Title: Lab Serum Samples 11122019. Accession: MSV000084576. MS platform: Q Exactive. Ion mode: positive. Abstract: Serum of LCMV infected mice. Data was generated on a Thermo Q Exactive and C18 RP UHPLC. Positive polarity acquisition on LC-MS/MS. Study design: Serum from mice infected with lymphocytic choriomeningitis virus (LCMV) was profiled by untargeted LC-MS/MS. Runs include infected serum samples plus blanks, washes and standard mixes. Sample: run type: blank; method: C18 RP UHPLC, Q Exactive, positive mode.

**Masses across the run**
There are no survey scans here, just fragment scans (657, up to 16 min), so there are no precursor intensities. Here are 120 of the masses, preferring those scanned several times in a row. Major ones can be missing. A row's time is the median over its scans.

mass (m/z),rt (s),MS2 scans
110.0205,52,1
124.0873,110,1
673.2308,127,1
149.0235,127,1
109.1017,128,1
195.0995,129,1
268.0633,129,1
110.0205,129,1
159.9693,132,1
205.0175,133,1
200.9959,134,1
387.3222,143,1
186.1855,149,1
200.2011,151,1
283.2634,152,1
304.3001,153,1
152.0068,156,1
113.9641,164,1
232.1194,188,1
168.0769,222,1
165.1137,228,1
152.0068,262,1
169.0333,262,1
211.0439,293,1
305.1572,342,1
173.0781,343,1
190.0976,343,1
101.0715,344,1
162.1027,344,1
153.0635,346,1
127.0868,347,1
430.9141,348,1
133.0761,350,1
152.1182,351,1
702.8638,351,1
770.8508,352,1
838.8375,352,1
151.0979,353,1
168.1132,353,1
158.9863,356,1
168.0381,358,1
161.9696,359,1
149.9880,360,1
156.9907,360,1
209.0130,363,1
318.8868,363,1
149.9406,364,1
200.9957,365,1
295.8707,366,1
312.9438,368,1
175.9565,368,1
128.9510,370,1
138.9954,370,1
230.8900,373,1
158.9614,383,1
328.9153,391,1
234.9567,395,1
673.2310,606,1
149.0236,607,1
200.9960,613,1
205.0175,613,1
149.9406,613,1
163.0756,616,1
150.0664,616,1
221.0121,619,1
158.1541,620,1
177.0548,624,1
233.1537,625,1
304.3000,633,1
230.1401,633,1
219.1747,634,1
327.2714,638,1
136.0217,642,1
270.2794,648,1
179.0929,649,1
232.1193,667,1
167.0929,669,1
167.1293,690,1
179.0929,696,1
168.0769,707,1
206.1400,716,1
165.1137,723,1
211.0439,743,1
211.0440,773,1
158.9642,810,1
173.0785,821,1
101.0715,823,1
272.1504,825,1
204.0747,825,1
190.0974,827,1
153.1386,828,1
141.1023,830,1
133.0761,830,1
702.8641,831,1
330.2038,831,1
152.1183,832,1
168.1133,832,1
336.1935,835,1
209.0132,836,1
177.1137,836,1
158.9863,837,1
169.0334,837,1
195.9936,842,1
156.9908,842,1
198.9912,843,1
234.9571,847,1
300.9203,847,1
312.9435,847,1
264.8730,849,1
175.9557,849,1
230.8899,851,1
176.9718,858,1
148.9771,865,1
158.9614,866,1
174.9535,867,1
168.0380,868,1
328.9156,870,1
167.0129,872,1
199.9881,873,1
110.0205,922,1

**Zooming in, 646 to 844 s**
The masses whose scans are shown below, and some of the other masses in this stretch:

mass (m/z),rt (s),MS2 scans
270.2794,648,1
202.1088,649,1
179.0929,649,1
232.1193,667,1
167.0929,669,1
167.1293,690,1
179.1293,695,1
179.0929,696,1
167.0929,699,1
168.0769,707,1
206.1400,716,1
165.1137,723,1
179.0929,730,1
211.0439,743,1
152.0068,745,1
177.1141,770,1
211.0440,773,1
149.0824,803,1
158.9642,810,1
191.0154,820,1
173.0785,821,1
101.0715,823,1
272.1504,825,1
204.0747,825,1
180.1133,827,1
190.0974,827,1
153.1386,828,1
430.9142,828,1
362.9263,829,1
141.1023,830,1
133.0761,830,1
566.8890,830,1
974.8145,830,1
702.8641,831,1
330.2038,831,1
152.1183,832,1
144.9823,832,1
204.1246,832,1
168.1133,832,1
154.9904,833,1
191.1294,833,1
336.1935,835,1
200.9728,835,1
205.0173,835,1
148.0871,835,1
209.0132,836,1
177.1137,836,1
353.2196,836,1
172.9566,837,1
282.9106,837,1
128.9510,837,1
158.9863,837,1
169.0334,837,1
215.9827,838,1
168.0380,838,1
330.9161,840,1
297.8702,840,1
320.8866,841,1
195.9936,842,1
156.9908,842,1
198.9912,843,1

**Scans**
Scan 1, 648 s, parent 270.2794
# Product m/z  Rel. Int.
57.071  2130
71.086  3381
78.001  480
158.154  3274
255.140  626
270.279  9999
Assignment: By mass alone: 158.154 C9H20NO+, 71.086 C5H11+.

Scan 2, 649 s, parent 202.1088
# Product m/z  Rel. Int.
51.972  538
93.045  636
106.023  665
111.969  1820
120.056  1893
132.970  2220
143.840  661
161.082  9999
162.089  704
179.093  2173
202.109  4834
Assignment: Composition C10H12N5+; not identified further. This scan alone may not settle the call. Confidence 0.98.
Peak formulas, by exact mass:
- 202.109 = C10H12N5+ precursor
- 161.082 = C8H9N4+
- 120.056 = C6H6N3+
- 93.045 = C5H5N2+

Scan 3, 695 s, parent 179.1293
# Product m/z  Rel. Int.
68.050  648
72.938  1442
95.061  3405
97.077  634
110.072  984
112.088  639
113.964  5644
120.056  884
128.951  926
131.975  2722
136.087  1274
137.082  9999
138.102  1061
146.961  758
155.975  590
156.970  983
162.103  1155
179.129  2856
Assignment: Ion C9H15N4+, likely [M+H]+ of C9H14N4; structure open. Confidence 0.74.
Peak formulas, by exact mass:
- 179.129 = C9H15N4+ precursor
- 162.103 = C9H12N3+
- 138.102 = C7H12N3+
- 137.082 = C6H9N4+
- 136.087 = C7H10N3+
- 120.056 = C6H6N3+
- 112.088 = C5H10N3+
- 110.072 = C5H8N3+
- 97.077 = C5H9N2+
- 95.061 = C5H7N2+
- 68.050 = C4H6N+

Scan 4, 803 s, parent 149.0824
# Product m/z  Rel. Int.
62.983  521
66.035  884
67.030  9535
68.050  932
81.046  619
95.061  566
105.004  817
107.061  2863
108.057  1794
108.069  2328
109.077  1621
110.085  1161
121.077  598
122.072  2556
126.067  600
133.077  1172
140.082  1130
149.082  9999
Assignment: Ion C7H9N4+, likely [M+H]+ of C7H8N4; structure open. Confidence 0.77.
Candidates for C7H8N4 [M+H]+, with the chance of each:
- (4,6-Dimethylpyrimidin-2-yl)cyanamide, Cc1cc(C)nc(NC#N)n1 0.09
- (2,6-dimethylpyrimidin-4-yl)cyanamide, Cc1cc(NC#N)nc(C)n1 0.09
- 5,7-dimethyl-[1,2,4]triazolo[1,5-a]pyrimidine, Cc1cc(C)n2ncnc2n1 0.06
- other 0.76
Peak formulas, by exact mass:
- 149.082 = C7H9N4+ precursor
- 122.072 = C6H8N3+
- 109.077 = C6H9N2+
- 108.069 = C6H8N2+•
- 108.057 = C5H6N3+
- 107.061 = C6H7N2+
- 95.061 = C5H7N2+
- 81.046 = C4H5N2+
- 68.050 = C4H6N+
- 67.030 = C3H3N2+
- 66.035 = C4H4N+

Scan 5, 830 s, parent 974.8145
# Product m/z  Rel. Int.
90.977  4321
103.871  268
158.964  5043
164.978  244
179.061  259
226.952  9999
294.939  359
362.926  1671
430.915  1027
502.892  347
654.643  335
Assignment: Likely salt cluster ion. Confidence 0.88.

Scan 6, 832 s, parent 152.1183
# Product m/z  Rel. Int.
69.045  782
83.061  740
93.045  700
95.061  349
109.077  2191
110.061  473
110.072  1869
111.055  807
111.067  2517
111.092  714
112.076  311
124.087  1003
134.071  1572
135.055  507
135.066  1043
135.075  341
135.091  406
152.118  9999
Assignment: Ion C8H14N3+, likely [M+H]+ of C8H13N3; structure open. Confidence 0.71.
Peak formulas, by exact mass:
- 152.118 = C8H14N3+ precursor
- 124.087 = C6H10N3+
- 111.092 = C6H11N2+
- 110.072 = C5H8N3+
- 109.077 = C6H9N2+
- 95.061 = C5H7N2+
- 93.045 = C5H5N2+
- 83.061 = C4H7N2+
- 69.045 = C3H5N2+

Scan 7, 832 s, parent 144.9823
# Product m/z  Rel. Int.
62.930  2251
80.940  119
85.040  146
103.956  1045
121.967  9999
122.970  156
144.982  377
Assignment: Likely inorganic or metal-containing ion. Confidence 0.80.

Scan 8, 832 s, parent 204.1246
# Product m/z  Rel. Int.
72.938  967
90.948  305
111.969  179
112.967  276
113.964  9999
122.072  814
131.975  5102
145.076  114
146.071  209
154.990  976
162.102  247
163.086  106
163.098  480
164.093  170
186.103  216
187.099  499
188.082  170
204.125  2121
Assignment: Best ion formula, uncertain: C10H14N5+. This spectrum alone may not be enough to confirm it. Much of the strong signal is not assigned to this ion.

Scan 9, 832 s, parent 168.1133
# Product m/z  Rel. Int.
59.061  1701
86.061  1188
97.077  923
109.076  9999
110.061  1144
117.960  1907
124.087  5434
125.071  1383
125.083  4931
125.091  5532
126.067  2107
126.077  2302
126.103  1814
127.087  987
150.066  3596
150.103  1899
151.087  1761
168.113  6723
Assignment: Ion C8H14N3O+, likely [M+H]+ of C8H13N3O; structure open. Confidence 0.83.
Peak formulas, by exact mass:
- 168.113 = C8H14N3O+ precursor
- 151.087 = C8H11N2O+
- 150.103 = C8H12N3+
- 127.087 = C6H11N2O+
- 126.103 = C6H12N3+
- 126.067 = C5H8N3O+
- 125.071 = C6H9N2O+
- 124.087 = C6H10N3+
- 110.061 = C6H8NO+
- 109.076 = C6H9N2+
- 97.077 = C5H9N2+
- 86.061 = C4H8NO+
- 59.061 = C2H7N2+

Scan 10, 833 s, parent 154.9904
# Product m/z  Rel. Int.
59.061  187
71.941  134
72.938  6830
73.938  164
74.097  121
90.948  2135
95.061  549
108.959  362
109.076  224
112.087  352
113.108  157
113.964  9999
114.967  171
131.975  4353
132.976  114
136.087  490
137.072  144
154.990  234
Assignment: Likely inorganic or metal-containing ion. Confidence 0.80.

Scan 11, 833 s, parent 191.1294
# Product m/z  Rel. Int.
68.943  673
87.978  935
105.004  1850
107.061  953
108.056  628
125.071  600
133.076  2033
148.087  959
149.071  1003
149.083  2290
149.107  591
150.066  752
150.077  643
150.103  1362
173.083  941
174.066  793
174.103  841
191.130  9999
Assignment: Best ion formula, uncertain: C10H15N4+. Confidence 0.61.
Peak formulas, by exact mass:
- 191.130 = C10H15N4+ precursor
- 174.103 = C10H12N3+
- 150.103 = C8H12N3+
- 149.107 = C9H13N2+
- 149.083 = C7H9N4+
- 148.087 = C8H10N3+
- 133.076 = C8H9N2+
- 108.056 = C5H6N3+
- 107.061 = C6H7N2+

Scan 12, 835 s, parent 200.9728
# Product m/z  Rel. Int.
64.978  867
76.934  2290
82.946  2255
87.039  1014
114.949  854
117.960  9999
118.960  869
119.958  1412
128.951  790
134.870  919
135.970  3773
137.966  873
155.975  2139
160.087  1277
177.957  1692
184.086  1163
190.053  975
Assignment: Likely inorganic or metal-containing ion. Confidence 0.80.

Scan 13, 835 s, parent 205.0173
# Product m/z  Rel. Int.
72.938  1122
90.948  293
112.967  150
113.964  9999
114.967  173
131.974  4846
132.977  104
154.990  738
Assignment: Likely inorganic or metal-containing ion. Confidence 0.80.

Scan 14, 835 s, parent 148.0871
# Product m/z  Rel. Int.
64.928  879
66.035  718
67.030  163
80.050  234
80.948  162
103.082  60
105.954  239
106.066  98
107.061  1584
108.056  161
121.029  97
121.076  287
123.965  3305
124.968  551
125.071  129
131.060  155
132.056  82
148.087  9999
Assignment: Composition C8H10N3+; not identified further.

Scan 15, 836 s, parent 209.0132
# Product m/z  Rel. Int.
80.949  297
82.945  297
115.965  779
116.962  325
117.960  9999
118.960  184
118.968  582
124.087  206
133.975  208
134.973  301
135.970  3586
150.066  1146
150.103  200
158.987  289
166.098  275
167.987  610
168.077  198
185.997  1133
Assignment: Likely inorganic or metal-containing ion. Confidence 0.80.

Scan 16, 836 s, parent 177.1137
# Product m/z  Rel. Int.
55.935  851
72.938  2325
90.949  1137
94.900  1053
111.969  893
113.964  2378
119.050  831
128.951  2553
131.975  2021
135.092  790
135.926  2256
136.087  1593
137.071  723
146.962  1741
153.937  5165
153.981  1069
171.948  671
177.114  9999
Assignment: Likely inorganic or metal-containing ion. Confidence 0.80.

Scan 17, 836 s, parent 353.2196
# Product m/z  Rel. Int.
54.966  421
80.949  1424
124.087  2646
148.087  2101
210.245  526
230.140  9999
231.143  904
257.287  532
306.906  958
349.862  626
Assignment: By mass alone: 148.087 C8H10N3+, 124.087 C6H10N3+.

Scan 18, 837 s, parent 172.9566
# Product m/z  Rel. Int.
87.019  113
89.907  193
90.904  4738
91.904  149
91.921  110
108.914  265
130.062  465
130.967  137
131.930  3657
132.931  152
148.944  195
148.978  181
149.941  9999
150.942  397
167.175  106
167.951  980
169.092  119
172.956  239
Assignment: Likely inorganic or metal-containing ion. Confidence 0.80.

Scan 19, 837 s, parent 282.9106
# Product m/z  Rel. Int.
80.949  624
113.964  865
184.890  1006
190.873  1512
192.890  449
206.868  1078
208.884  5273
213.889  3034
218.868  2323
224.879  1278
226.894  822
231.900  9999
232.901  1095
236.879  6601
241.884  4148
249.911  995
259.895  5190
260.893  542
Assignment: Likely inorganic or metal-containing ion. Confidence 0.80.

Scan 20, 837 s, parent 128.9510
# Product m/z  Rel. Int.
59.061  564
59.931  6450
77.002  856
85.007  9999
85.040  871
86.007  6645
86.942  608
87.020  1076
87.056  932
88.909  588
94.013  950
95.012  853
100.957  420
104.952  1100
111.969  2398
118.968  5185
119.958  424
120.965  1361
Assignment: Likely inorganic or metal-containing ion. Confidence 0.80.

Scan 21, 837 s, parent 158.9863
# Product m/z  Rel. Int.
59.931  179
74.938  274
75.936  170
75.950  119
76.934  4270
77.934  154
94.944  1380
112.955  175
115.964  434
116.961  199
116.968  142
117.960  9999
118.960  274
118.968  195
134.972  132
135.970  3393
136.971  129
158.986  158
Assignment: Likely inorganic or metal-containing ion. Confidence 0.80.

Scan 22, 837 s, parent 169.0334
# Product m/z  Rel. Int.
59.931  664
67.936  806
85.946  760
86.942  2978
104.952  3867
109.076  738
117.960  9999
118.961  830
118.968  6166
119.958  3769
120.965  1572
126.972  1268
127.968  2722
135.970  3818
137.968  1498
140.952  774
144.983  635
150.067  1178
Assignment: Likely inorganic or metal-containing ion. Confidence 0.80.

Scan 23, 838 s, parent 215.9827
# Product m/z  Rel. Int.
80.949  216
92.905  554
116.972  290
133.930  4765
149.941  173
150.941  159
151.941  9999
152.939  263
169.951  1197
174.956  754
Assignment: Likely inorganic or metal-containing ion. Confidence 0.80.

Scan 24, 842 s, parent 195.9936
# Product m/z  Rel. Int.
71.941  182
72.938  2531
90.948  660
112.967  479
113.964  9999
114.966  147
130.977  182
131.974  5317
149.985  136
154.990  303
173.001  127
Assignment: Likely inorganic or metal-containing ion. Confidence 0.80.

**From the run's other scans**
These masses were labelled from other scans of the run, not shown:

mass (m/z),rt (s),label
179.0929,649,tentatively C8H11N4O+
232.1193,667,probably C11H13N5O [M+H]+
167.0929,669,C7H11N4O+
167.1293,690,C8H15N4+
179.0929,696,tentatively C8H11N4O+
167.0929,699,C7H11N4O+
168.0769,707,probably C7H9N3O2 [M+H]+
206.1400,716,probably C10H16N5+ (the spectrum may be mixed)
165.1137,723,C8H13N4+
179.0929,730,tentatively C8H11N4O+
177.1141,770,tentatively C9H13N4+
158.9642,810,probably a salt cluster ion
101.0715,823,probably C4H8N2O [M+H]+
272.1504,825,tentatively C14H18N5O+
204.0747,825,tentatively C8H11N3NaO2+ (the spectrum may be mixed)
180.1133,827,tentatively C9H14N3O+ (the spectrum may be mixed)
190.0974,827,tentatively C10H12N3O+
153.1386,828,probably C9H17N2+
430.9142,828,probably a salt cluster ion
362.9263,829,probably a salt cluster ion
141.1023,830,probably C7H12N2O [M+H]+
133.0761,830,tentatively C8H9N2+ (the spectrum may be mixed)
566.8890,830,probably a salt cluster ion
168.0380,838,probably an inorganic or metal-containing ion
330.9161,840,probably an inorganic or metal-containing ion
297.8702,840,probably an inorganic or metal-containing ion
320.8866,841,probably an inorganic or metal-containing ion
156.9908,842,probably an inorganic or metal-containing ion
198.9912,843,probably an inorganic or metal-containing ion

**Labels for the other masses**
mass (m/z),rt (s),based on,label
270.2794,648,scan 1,unlabelled
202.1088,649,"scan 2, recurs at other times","probably C10H12N5+ (perhaps background, or a peak's tail)"
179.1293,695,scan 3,probably C9H14N4 [M+H]+
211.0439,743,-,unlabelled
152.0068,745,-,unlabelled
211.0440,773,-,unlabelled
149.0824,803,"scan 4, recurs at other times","probably C7H8N4 [M+H]+ (perhaps background, or a peak's tail)"
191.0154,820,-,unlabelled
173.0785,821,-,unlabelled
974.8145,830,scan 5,probably a salt cluster ion
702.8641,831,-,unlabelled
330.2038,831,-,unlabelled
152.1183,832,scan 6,probably C8H13N3 [M+H]+
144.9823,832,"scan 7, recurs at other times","probably an inorganic or metal-containing ion (perhaps background, or a peak's tail)"
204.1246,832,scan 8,tentatively C10H14N5+ (the spectrum may be mixed)
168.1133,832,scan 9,probably C8H13N3O [M+H]+
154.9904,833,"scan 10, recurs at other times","probably an inorganic or metal-containing ion (perhaps background, or a peak's tail)"
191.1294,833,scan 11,tentatively C10H15N4+
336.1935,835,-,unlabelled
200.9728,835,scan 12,probably an inorganic or metal-containing ion
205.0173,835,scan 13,probably an inorganic or metal-containing ion
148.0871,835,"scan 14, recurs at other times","probably C8H10N3+ (perhaps background, or a peak's tail)"
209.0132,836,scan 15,probably an inorganic or metal-containing ion
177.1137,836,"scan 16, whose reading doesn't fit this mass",unlabelled
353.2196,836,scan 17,unlabelled
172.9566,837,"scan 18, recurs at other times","probably an inorganic or metal-containing ion (perhaps background, or a peak's tail)"
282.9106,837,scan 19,probably an inorganic or metal-containing ion
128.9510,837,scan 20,probably an inorganic or metal-containing ion
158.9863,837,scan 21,probably an inorganic or metal-containing ion
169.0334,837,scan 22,probably an inorganic or metal-containing ion
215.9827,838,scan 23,probably an inorganic or metal-containing ion
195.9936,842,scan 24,probably an inorganic or metal-containing ion